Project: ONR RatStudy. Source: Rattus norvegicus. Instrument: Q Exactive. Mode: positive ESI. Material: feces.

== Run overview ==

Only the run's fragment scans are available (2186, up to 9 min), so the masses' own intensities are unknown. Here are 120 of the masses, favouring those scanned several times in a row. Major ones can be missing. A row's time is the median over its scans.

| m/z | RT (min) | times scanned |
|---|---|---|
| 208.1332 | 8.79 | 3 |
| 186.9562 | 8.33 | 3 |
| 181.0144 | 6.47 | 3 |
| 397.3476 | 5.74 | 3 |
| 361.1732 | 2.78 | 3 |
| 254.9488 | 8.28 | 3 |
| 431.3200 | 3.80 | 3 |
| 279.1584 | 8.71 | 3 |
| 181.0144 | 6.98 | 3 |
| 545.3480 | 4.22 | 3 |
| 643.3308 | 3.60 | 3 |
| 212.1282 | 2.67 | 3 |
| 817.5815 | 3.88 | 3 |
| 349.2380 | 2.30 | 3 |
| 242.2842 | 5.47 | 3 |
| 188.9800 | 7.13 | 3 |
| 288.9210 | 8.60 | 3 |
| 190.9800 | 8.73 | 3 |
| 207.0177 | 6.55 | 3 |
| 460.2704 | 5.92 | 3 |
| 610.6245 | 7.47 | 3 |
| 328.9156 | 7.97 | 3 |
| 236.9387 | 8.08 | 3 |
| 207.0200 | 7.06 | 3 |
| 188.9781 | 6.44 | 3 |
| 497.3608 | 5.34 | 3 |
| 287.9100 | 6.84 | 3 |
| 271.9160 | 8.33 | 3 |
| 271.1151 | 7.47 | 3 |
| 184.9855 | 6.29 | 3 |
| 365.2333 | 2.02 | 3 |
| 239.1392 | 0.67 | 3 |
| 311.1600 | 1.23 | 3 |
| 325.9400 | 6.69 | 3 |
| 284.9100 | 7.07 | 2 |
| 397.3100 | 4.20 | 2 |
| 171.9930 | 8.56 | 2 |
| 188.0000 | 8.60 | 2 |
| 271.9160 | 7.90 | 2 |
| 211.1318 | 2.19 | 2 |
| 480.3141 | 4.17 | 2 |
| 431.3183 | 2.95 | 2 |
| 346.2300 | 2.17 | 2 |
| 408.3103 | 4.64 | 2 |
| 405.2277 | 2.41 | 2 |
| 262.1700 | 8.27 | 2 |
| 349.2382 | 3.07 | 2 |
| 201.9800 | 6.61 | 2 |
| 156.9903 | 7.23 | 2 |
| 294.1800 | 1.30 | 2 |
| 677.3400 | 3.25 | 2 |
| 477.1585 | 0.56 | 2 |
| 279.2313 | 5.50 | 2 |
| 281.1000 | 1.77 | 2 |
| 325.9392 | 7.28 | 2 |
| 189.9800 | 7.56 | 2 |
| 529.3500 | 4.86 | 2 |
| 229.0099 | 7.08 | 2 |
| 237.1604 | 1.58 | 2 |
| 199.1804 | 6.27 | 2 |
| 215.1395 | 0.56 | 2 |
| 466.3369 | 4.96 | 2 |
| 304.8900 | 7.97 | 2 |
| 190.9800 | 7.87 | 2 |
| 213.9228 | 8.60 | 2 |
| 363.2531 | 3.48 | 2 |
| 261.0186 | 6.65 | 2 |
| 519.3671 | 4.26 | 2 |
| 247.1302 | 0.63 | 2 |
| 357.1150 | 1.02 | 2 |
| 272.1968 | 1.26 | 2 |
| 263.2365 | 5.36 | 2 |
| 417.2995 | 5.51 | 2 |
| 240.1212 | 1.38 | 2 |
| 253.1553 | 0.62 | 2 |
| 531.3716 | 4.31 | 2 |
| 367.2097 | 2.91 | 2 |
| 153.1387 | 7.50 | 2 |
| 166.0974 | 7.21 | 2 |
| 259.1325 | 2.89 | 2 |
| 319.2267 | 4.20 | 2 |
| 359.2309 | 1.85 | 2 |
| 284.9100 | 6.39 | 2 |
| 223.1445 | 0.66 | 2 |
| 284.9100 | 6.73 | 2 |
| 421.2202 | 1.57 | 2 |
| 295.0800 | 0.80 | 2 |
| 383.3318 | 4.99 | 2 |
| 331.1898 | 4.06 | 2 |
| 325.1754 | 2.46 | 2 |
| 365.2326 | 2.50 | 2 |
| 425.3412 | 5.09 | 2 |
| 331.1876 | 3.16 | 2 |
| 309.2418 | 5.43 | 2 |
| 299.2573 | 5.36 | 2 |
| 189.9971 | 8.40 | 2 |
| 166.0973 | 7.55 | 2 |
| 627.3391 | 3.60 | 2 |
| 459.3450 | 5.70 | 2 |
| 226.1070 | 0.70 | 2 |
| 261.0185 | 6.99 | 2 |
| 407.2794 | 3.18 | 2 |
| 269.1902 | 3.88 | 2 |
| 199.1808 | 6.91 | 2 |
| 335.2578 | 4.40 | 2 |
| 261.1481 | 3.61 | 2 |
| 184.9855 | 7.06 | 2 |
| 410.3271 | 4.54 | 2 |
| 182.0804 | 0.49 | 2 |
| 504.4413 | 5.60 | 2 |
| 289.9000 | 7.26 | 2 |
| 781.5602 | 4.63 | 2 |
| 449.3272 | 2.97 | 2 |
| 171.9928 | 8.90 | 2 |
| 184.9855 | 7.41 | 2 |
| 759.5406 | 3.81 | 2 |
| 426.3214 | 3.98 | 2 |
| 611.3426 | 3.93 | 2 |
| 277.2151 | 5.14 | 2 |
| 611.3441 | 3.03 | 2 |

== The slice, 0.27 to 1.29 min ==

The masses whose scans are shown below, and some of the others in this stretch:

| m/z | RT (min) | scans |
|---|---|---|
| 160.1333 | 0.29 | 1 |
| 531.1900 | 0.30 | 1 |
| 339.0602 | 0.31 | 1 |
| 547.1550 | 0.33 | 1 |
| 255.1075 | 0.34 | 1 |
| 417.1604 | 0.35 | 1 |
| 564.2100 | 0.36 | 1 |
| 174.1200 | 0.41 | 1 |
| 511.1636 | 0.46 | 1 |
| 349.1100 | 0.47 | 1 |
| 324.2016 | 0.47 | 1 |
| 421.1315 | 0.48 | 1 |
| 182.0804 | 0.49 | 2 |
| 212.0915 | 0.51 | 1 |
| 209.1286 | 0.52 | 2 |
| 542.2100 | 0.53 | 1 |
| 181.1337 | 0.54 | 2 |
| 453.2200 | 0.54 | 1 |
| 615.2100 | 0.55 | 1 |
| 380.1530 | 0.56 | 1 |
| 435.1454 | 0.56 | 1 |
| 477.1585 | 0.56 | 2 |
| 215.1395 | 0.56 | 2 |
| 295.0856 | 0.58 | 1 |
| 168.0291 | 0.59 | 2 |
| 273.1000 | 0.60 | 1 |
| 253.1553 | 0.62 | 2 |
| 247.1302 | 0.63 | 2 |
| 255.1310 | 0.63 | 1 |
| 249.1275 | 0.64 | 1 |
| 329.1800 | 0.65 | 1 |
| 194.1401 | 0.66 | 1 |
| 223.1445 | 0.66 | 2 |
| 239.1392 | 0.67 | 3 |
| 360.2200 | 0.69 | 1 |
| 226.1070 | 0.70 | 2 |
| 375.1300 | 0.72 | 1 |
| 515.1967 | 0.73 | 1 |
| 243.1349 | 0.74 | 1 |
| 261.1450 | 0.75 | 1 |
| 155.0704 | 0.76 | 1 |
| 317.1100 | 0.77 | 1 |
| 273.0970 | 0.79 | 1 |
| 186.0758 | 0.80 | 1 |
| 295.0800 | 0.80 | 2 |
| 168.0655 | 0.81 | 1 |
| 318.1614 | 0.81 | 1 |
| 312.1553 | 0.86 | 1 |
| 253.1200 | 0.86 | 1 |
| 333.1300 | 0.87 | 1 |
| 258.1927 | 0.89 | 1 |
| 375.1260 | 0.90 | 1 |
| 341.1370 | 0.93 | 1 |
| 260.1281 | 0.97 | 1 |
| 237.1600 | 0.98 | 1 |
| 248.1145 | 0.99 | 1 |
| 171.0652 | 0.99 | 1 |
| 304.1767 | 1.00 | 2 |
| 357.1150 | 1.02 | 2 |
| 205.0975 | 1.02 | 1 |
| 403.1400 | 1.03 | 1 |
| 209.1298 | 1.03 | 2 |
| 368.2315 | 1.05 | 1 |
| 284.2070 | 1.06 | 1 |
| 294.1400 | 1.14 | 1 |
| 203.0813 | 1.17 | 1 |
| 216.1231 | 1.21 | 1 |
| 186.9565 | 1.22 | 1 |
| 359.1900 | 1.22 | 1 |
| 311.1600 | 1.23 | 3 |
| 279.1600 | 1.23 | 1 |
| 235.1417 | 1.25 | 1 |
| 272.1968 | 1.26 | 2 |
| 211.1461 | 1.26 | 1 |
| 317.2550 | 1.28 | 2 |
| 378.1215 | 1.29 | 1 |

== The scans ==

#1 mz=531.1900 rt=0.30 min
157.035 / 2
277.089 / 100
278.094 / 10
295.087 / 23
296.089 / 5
Ion C18H36NaO16+, likely [2M+Na]+ of C9H18O8; structure open. This ion alone may not settle the call. (p = 0.89).
Peak formulas, by exact mass: 277.089: C9H18NaO8+

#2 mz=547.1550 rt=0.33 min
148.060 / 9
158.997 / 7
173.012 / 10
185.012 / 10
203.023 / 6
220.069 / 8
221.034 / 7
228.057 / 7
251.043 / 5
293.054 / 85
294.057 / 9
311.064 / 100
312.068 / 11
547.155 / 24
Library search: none. Ranked ion formulas (unconfirmed): C17H33N4O12P2+ 0.18.

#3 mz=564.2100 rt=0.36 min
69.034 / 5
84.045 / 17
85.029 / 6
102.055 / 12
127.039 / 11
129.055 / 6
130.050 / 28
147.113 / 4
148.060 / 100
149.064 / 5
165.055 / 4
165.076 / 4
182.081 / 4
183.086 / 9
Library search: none. Formula: undetermined. Low-mass fragments fit 130.050 C5H8NO3+, 102.055 C4H8NO2+, 85.029 C4H5O2+, 84.045 C4H6NO+. Commonly read as 84.045 (glutamate or glutamine fragment), though other structures fit.

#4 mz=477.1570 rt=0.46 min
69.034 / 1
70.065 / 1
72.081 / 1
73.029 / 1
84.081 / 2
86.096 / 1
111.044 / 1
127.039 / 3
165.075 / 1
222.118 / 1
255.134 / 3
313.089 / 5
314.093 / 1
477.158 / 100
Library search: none. Formula: undetermined. Low-mass fragments fit 86.096 C5H12N+, 84.081 C5H10N+, 73.029 C3H5O2+, 72.081 C4H10N+, 70.065 C4H8N+. Commonly read as 86.096 (leucine or isoleucine immonium), 84.081 (lysine or pipecolate immonium), 70.065 (proline immonium), though other structures fit.

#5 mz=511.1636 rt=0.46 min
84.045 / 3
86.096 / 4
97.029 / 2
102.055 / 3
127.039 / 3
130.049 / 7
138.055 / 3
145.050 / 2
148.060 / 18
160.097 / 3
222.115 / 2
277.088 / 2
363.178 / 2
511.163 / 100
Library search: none. Formula: undetermined. Low-mass fragments fit 130.049 C5H8NO3+, 102.055 C4H8NO2+, 86.096 C5H12N+, 84.045 C4H6NO+. Commonly read as 86.096 (leucine or isoleucine immonium), 84.045 (glutamate or glutamine fragment), though other structures fit.

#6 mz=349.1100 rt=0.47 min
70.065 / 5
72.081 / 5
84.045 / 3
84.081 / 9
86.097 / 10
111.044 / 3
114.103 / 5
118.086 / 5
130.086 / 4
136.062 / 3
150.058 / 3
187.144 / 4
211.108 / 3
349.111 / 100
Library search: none. Formula: undetermined. Low-mass fragments fit 118.086 C5H12NO2+, 86.097 C5H12N+, 84.081 C5H10N+, 84.045 C4H6NO+, 72.081 C4H10N+, 70.065 C4H8N+. Commonly read as 86.097 (leucine or isoleucine immonium), 84.081 (lysine or pipecolate immonium), 84.045 (glutamate or glutamine fragment), though other structures fit.

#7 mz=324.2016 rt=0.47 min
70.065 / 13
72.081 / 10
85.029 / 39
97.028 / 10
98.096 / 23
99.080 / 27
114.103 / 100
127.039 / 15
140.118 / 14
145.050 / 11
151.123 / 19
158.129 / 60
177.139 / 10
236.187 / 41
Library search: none. Formula: undetermined. Low-mass fragments fit 151.123 C9H15N2+, 98.096 C6H12N+, 85.029 C4H5O2+, 72.081 C4H10N+, 70.065 C4H8N+.

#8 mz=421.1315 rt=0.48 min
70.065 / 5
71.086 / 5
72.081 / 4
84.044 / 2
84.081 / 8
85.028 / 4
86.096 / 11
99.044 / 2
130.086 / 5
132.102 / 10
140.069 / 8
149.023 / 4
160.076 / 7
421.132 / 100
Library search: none. Formula: undetermined. Low-mass fragments fit 86.096 C5H12N+, 85.028 C4H5O2+, 84.081 C5H10N+, 84.044 C4H6NO+, 72.081 C4H10N+, 71.086 C5H11+, 70.065 C4H8N+. Commonly read as 86.096 (leucine or isoleucine immonium), 84.081 (lysine or pipecolate immonium), 84.044 (glutamate or glutamine fragment), though other structures fit.

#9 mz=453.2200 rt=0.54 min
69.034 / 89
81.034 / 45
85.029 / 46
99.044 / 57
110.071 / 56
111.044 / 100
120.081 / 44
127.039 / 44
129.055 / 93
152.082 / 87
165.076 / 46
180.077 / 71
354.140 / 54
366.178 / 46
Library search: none. Formula: undetermined. Low-mass fragments fit 120.081 C8H10N+, 85.029 C4H5O2+. Commonly read as 120.081 (phenylalanine immonium), though other structures fit.

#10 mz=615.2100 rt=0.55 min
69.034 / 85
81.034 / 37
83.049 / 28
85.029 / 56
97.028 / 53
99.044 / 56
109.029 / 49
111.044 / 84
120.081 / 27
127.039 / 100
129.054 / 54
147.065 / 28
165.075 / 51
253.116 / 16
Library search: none. Formula: undetermined. Low-mass fragments fit 120.081 C8H10N+, 85.029 C4H5O2+. Commonly read as 120.081 (phenylalanine immonium), though other structures fit.

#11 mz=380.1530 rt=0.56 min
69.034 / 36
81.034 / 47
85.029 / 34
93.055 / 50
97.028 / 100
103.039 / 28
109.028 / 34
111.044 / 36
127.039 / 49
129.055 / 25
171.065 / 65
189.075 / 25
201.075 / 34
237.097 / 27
Ion C15H26NO10+, likely [M+NH4]+ of C15H22O10; structure open. (p = 0.77).
Peak formulas, by exact mass: 69.034: C4H5O+ | 81.034: C5H5O+ | 85.029: C4H5O2+ | 93.055: C3H9O3+ | 97.028: C5H5O2+ | 103.039: C4H7O3+ | 109.028: C6H5O2+ | 111.044: C6H7O2+ | 127.039: C6H7O3+ | 129.055: C6H9O3+ | 171.065: C8H11O4+ | 189.075: C8H13O5+ | 201.075: C9H13O5+ | 237.097: C9H17O7+

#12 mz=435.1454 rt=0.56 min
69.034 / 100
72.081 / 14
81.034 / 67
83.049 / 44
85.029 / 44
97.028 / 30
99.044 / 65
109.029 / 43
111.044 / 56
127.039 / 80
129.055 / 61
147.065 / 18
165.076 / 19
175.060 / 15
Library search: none. Formula: undetermined. Low-mass fragments fit 85.029 C4H5O2+, 72.081 C4H10N+.

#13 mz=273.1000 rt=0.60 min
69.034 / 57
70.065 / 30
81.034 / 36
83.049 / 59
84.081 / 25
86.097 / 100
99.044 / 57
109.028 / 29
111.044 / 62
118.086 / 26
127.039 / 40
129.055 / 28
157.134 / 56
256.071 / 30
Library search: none. Ranked ion formulas (unconfirmed): C11H18N2O4P+ 0.61; C12H18ClN2O3+ 0.19; C10H17N4O3S+ 0.13. If right, neutral C11H17N2O4P, [M+H]+. Assuming C11H18N2O4P+: fragments: 157.134 C8H17N2O+, 86.097 C5H12N+, 84.081 C5H10N+, 83.049 C5H7O+, 81.034 C5H5O+, 70.065 C4H8N+, 69.034 C4H5O+.

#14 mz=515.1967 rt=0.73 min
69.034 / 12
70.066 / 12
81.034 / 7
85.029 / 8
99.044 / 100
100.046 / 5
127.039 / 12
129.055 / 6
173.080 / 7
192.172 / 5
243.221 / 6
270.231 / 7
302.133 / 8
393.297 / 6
Ion C20H36N4NaO6S2+, likely [2M+Na]+ of C10H18N2O3S; structure open. This ion alone may not settle the call. (p = 0.74).
Peak formulas, by exact mass: 69.034: C4H5O+ | 70.066: C4H8N+ | 81.034: C5H5O+ | 85.029: C4H5O2+ | 99.044: C5H7O2+ | 127.039: C6H7O3+ | 129.055: C6H9O3+

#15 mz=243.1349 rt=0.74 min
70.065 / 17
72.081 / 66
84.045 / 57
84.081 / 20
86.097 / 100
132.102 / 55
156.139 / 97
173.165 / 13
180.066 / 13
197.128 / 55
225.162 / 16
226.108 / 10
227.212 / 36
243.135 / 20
Ion C11H19N2O4+, likely [M+H]+ of C11H18N2O4; structure open. (p = 0.89).
Peak formulas, by exact mass: 70.065: C4H8N+ | 72.081: C4H10N+ | 84.045: C4H6NO+ | 84.081: C5H10N+ | 86.097: C5H12N+ | 132.102: C6H14NO2+ | 156.139: C9H18NO+ | 180.066: C9H10NO3+ | 197.128: C10H17N2O2+ | 226.108: C11H16NO4+ | 243.135: C11H19N2O4+ precursor

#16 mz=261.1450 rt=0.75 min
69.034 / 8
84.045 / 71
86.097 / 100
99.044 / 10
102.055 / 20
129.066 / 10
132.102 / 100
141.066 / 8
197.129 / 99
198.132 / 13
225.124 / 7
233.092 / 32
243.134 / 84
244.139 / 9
[M+H]+ of C11H20N2O5; a weak lead is Glu-Leu, CC(C)CC(NC(=O)C(N)CCC(=O)O)C(=O)O or something close to it. (p = 0.52).
Possible structures for C11H20N2O5 [M+H]+ (probability): Glu-Leu, CC(C)CC(NC(=O)C(N)CCC(=O)O)C(=O)O (41%) | none of these (59%)
Peak formulas, by exact mass: 69.034: C4H5O+ | 84.045: C4H6NO+ | 86.097: C5H12N+ | 99.044: C5H7O2+ | 102.055: C4H8NO2+ | 129.066: C5H9N2O2+ | 132.102: C6H14NO2+ | 141.066: C6H9N2O2+ | 197.129: C10H17N2O2+ | 225.124: C11H17N2O3+ | 243.134: C11H19N2O4+

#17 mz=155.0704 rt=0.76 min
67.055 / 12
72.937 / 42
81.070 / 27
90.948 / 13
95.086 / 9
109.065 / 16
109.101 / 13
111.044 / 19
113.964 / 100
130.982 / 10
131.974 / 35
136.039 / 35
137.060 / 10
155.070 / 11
Tentative composition C8H11O3+. Some main peaks are unassigned, so the spectrum may be mixed.

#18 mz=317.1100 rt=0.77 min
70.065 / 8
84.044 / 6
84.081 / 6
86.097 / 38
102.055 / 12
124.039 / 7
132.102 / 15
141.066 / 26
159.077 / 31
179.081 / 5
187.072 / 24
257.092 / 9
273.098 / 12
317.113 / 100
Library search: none. Formula: undetermined. Low-mass fragments fit 102.055 C4H8NO2+, 86.097 C5H12N+, 84.081 C5H10N+, 84.044 C4H6NO+, 70.065 C4H8N+. Commonly read as 86.097 (leucine or isoleucine immonium), 84.081 (lysine or pipecolate immonium), 84.044 (glutamate or glutamine fragment), though other structures fit.

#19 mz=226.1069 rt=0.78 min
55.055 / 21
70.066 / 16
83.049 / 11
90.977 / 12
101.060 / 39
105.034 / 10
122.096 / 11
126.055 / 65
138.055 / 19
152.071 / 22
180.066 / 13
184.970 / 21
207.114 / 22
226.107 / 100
Comes out with scan 15, and together they fit one molecule, C11H18N2O4, as [M+H]+ there and [M+H-NH3]+ here. So this ion is probably C11H16NO4+.
Peak formulas, by exact mass: 55.055: C4H7+ | 70.066: C4H8N+ | 83.049: C5H7O+ | 101.060: C5H9O2+ | 105.034: C7H5O+ | 122.096: C8H12N+ | 126.055: C6H8NO2+ | 138.055: C7H8NO2+ | 152.071: C8H10NO2+ | 180.066: C9H10NO3+ | 226.107: C11H16NO4+ precursor

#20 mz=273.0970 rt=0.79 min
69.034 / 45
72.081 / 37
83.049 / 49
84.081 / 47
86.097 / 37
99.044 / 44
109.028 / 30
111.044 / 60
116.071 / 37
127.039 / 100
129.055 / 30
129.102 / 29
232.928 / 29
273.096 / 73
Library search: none. Ranked ion formulas (unconfirmed): C13H13N4O3+ 0.62. If right, neutral C13H12N4O3, [M+H]+. Assuming C13H13N4O3+: peaks explained: 129.055 C6H9O3+, 127.039 C6H7O3+, 111.044 C6H7O2+, 109.028 C6H5O2+, 99.044 C5H7O2+, 83.049 C5H7O+, 69.034 C4H5O+.

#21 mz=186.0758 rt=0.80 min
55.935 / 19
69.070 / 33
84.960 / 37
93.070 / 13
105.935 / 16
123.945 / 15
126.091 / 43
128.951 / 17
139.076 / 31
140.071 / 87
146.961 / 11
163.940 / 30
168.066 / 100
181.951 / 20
Ion C8H12NO4+, likely [M+H]+ of C8H11NO4; structure open. (p = 0.83).
Peak formulas, by exact mass: 69.070: C5H9+ | 93.070: C7H9+ | 140.071: C7H10NO2+ | 168.066: C8H10NO3+

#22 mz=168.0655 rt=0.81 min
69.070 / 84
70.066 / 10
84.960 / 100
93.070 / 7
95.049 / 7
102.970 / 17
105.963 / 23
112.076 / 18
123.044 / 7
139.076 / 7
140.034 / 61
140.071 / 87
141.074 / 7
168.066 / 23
Elutes with scan 21, and the two masses fit one molecule, C8H11NO4, as [M+H]+ there and [M+H-H2O]+ here. The ion is then C8H10NO3+.
Peak formulas, by exact mass: 69.070: C5H9+ | 70.066: C4H8N+ | 93.070: C7H9+ | 95.049: C6H7O+ | 112.076: C6H10NO+ | 123.044: C7H7O2+ | 140.034: C6H6NO3+ | 140.071: C7H10NO2+ | 168.066: C8H10NO3+ precursor

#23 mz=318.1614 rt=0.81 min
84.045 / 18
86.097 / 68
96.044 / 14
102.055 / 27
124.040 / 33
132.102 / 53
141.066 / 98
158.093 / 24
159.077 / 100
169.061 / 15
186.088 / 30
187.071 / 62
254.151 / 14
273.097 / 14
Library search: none. Formula: undetermined. Low-mass fragments fit 102.055 C4H8NO2+, 86.097 C5H12N+, 84.045 C4H6NO+. Commonly read as 86.097 (leucine or isoleucine immonium), 84.045 (glutamate or glutamine fragment), though other structures fit.

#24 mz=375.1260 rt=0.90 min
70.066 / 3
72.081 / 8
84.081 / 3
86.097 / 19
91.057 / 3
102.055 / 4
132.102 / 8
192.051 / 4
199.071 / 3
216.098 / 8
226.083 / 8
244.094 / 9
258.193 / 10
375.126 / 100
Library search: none. Formula: undetermined. Low-mass fragments fit 102.055 C4H8NO2+, 86.097 C5H12N+, 84.081 C5H10N+, 72.081 C4H10N+, 70.066 C4H8N+. Commonly read as 86.097 (leucine or isoleucine immonium), 84.081 (lysine or pipecolate immonium), 70.066 (proline immonium), though other structures fit.

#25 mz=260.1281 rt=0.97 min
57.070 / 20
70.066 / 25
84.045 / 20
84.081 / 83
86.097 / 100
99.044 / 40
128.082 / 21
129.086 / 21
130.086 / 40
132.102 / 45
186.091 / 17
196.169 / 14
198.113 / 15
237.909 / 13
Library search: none. Ranked ion formulas (unconfirmed): C15H18NO3+ 0.71. If right, neutral C15H17NO3, [M+H]+. Assuming C15H18NO3+: assigned ions: 186.091 C12H12NO+, 130.086 C6H12NO2+, 99.044 C5H7O2+, 86.097 C5H12N+, 84.081 C5H10N+, 84.045 C4H6NO+, 70.066 C4H8N+, 57.070 C4H9+.

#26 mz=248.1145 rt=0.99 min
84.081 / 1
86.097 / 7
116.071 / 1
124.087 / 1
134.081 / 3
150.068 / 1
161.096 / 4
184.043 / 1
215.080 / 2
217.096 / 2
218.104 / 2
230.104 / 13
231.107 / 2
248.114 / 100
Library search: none. Ranked ion formulas (unconfirmed): C10H18NO6+ 0.38. Losses from the precursor: H2O to 230.104, CH2O to 218.104. Low-mass fragments fit 134.081 C5H12NO3+, 116.071 C5H10NO2+, 86.097 C5H12N+, 84.081 C5H10N+. Commonly read as 86.097 (leucine or isoleucine immonium), though other structures fit.

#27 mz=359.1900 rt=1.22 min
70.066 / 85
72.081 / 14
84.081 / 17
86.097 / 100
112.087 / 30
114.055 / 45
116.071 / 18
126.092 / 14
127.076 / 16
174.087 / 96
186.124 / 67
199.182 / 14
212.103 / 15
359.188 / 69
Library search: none. Formula: undetermined. Low-mass fragments fit 126.092 C7H12NO+, 116.071 C5H10NO2+, 114.055 C5H8NO2+, 86.097 C5H12N+, 84.081 C5H10N+, 72.081 C4H10N+, 70.066 C4H8N+. Commonly read as 86.097 (leucine or isoleucine immonium), 84.081 (lysine or pipecolate immonium), 70.066 (proline immonium), though other structures fit.

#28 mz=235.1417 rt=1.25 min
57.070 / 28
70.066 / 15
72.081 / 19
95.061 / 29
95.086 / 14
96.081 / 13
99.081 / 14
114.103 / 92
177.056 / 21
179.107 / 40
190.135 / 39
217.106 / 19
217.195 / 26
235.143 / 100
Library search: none. Formula: undetermined. Low-mass fragments fit 96.081 C6H10N+, 95.086 C7H11+, 95.061 C5H7N2+, 72.081 C4H10N+, 70.066 C4H8N+, 57.070 C4H9+. Commonly read as 70.066 (proline immonium), though other structures fit.

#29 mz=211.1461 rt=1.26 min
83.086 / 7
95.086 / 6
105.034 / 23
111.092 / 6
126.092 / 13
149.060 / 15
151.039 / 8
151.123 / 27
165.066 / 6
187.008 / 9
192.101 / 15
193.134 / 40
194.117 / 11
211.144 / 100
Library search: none. Formula: undetermined. Low-mass fragments fit 151.123 C9H15N2+, 111.092 C6H11N2+, 95.086 C7H11+, 83.086 C6H11+.

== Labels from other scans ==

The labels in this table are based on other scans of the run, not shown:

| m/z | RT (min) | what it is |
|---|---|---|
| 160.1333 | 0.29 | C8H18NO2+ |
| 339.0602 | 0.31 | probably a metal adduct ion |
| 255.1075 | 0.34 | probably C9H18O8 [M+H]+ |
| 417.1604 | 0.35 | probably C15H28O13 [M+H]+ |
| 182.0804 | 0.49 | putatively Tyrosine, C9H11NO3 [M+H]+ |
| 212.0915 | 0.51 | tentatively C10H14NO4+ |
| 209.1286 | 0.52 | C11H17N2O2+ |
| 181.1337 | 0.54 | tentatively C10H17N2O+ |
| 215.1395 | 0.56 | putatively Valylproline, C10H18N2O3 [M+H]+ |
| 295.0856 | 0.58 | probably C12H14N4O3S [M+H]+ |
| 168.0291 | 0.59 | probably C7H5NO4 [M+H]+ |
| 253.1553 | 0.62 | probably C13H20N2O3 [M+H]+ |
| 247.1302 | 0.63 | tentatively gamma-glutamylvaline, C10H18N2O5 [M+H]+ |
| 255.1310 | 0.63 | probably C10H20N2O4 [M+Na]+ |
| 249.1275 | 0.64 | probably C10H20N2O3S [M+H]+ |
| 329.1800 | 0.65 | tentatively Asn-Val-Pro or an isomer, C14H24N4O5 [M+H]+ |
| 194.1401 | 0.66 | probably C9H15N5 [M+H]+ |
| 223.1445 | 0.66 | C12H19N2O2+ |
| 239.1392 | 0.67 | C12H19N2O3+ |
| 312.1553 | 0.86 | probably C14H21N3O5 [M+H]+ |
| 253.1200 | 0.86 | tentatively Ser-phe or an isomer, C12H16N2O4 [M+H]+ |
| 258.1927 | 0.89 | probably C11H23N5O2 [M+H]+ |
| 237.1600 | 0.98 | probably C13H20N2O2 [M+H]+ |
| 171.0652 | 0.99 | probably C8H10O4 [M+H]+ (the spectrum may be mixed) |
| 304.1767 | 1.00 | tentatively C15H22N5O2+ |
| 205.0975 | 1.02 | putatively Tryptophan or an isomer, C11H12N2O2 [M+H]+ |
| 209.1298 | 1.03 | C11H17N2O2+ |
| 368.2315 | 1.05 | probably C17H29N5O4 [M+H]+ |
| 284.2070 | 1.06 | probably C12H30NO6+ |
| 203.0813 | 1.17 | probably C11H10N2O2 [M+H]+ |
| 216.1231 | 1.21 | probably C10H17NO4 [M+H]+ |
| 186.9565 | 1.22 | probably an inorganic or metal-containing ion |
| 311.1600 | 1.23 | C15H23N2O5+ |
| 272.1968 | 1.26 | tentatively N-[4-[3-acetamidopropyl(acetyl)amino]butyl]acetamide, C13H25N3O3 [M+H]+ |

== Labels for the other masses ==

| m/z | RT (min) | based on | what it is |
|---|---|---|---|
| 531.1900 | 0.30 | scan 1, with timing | probably [2M+Na]+ of the molecule that gives 255.1075 (C9H18O8) |
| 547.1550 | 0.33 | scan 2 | unlabelled |
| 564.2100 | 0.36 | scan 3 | unlabelled |
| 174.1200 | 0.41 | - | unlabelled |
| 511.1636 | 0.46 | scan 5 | unlabelled |
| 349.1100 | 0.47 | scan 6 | unlabelled |
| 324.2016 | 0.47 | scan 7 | unlabelled |
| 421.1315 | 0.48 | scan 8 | unlabelled |
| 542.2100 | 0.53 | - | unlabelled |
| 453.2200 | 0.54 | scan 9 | unlabelled |
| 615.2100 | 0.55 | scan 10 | unlabelled |
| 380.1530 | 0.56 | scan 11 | probably C15H22O10 [M+NH4]+ |
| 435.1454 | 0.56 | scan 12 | unlabelled |
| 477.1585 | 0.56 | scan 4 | unlabelled |
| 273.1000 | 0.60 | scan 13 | unlabelled |
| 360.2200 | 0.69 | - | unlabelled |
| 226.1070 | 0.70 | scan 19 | tentatively C11H16NO4+ |
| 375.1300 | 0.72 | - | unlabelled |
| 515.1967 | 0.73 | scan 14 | probably C10H18N2O3S [2M+Na]+ |
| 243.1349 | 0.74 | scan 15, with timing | probably [M+H-H2O]+ of the molecule that gives 261.1450 (tentatively Glu-Leu or an isomer) |
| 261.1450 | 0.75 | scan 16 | tentatively Glu-Leu or an isomer, C11H20N2O5 [M+H]+ |
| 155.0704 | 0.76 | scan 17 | tentatively C8H11O3+ (the spectrum may be mixed) |
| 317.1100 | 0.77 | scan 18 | unlabelled |
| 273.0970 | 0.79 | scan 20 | unlabelled |
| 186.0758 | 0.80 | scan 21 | probably C8H11NO4 [M+H]+ |
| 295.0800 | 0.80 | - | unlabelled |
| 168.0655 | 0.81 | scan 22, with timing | probably [M+H-H2O]+ of the molecule that gives 186.0758 (C8H11NO4) |
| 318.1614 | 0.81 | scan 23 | unlabelled |
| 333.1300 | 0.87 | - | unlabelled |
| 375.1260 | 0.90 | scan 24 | unlabelled |
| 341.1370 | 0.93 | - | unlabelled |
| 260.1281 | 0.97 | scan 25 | unlabelled |
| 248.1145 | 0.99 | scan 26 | unlabelled |
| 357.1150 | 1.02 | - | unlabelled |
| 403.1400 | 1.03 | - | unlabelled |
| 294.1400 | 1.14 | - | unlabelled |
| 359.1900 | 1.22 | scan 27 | unlabelled |
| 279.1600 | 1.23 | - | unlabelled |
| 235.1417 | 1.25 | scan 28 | unlabelled |
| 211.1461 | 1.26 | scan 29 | unlabelled |
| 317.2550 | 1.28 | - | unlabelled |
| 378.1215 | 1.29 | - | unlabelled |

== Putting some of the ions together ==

- At 0.34 min, 2 masses probably come from one molecule, C9H18O8: 255.1075 [M+H]+ and 531.1900 [2M+Na]+.
- At 0.75 min, 2 masses probably come from one molecule, tentatively Glu-Leu or an isomer (C11H20N2O5): 261.1450 [M+H]+ and 243.1349 [M+H-H2O]+.
- At 0.80 min, 2 masses probably come from one molecule, C8H11NO4: 186.0758 [M+H]+ and 168.0655 [M+H-H2O]+.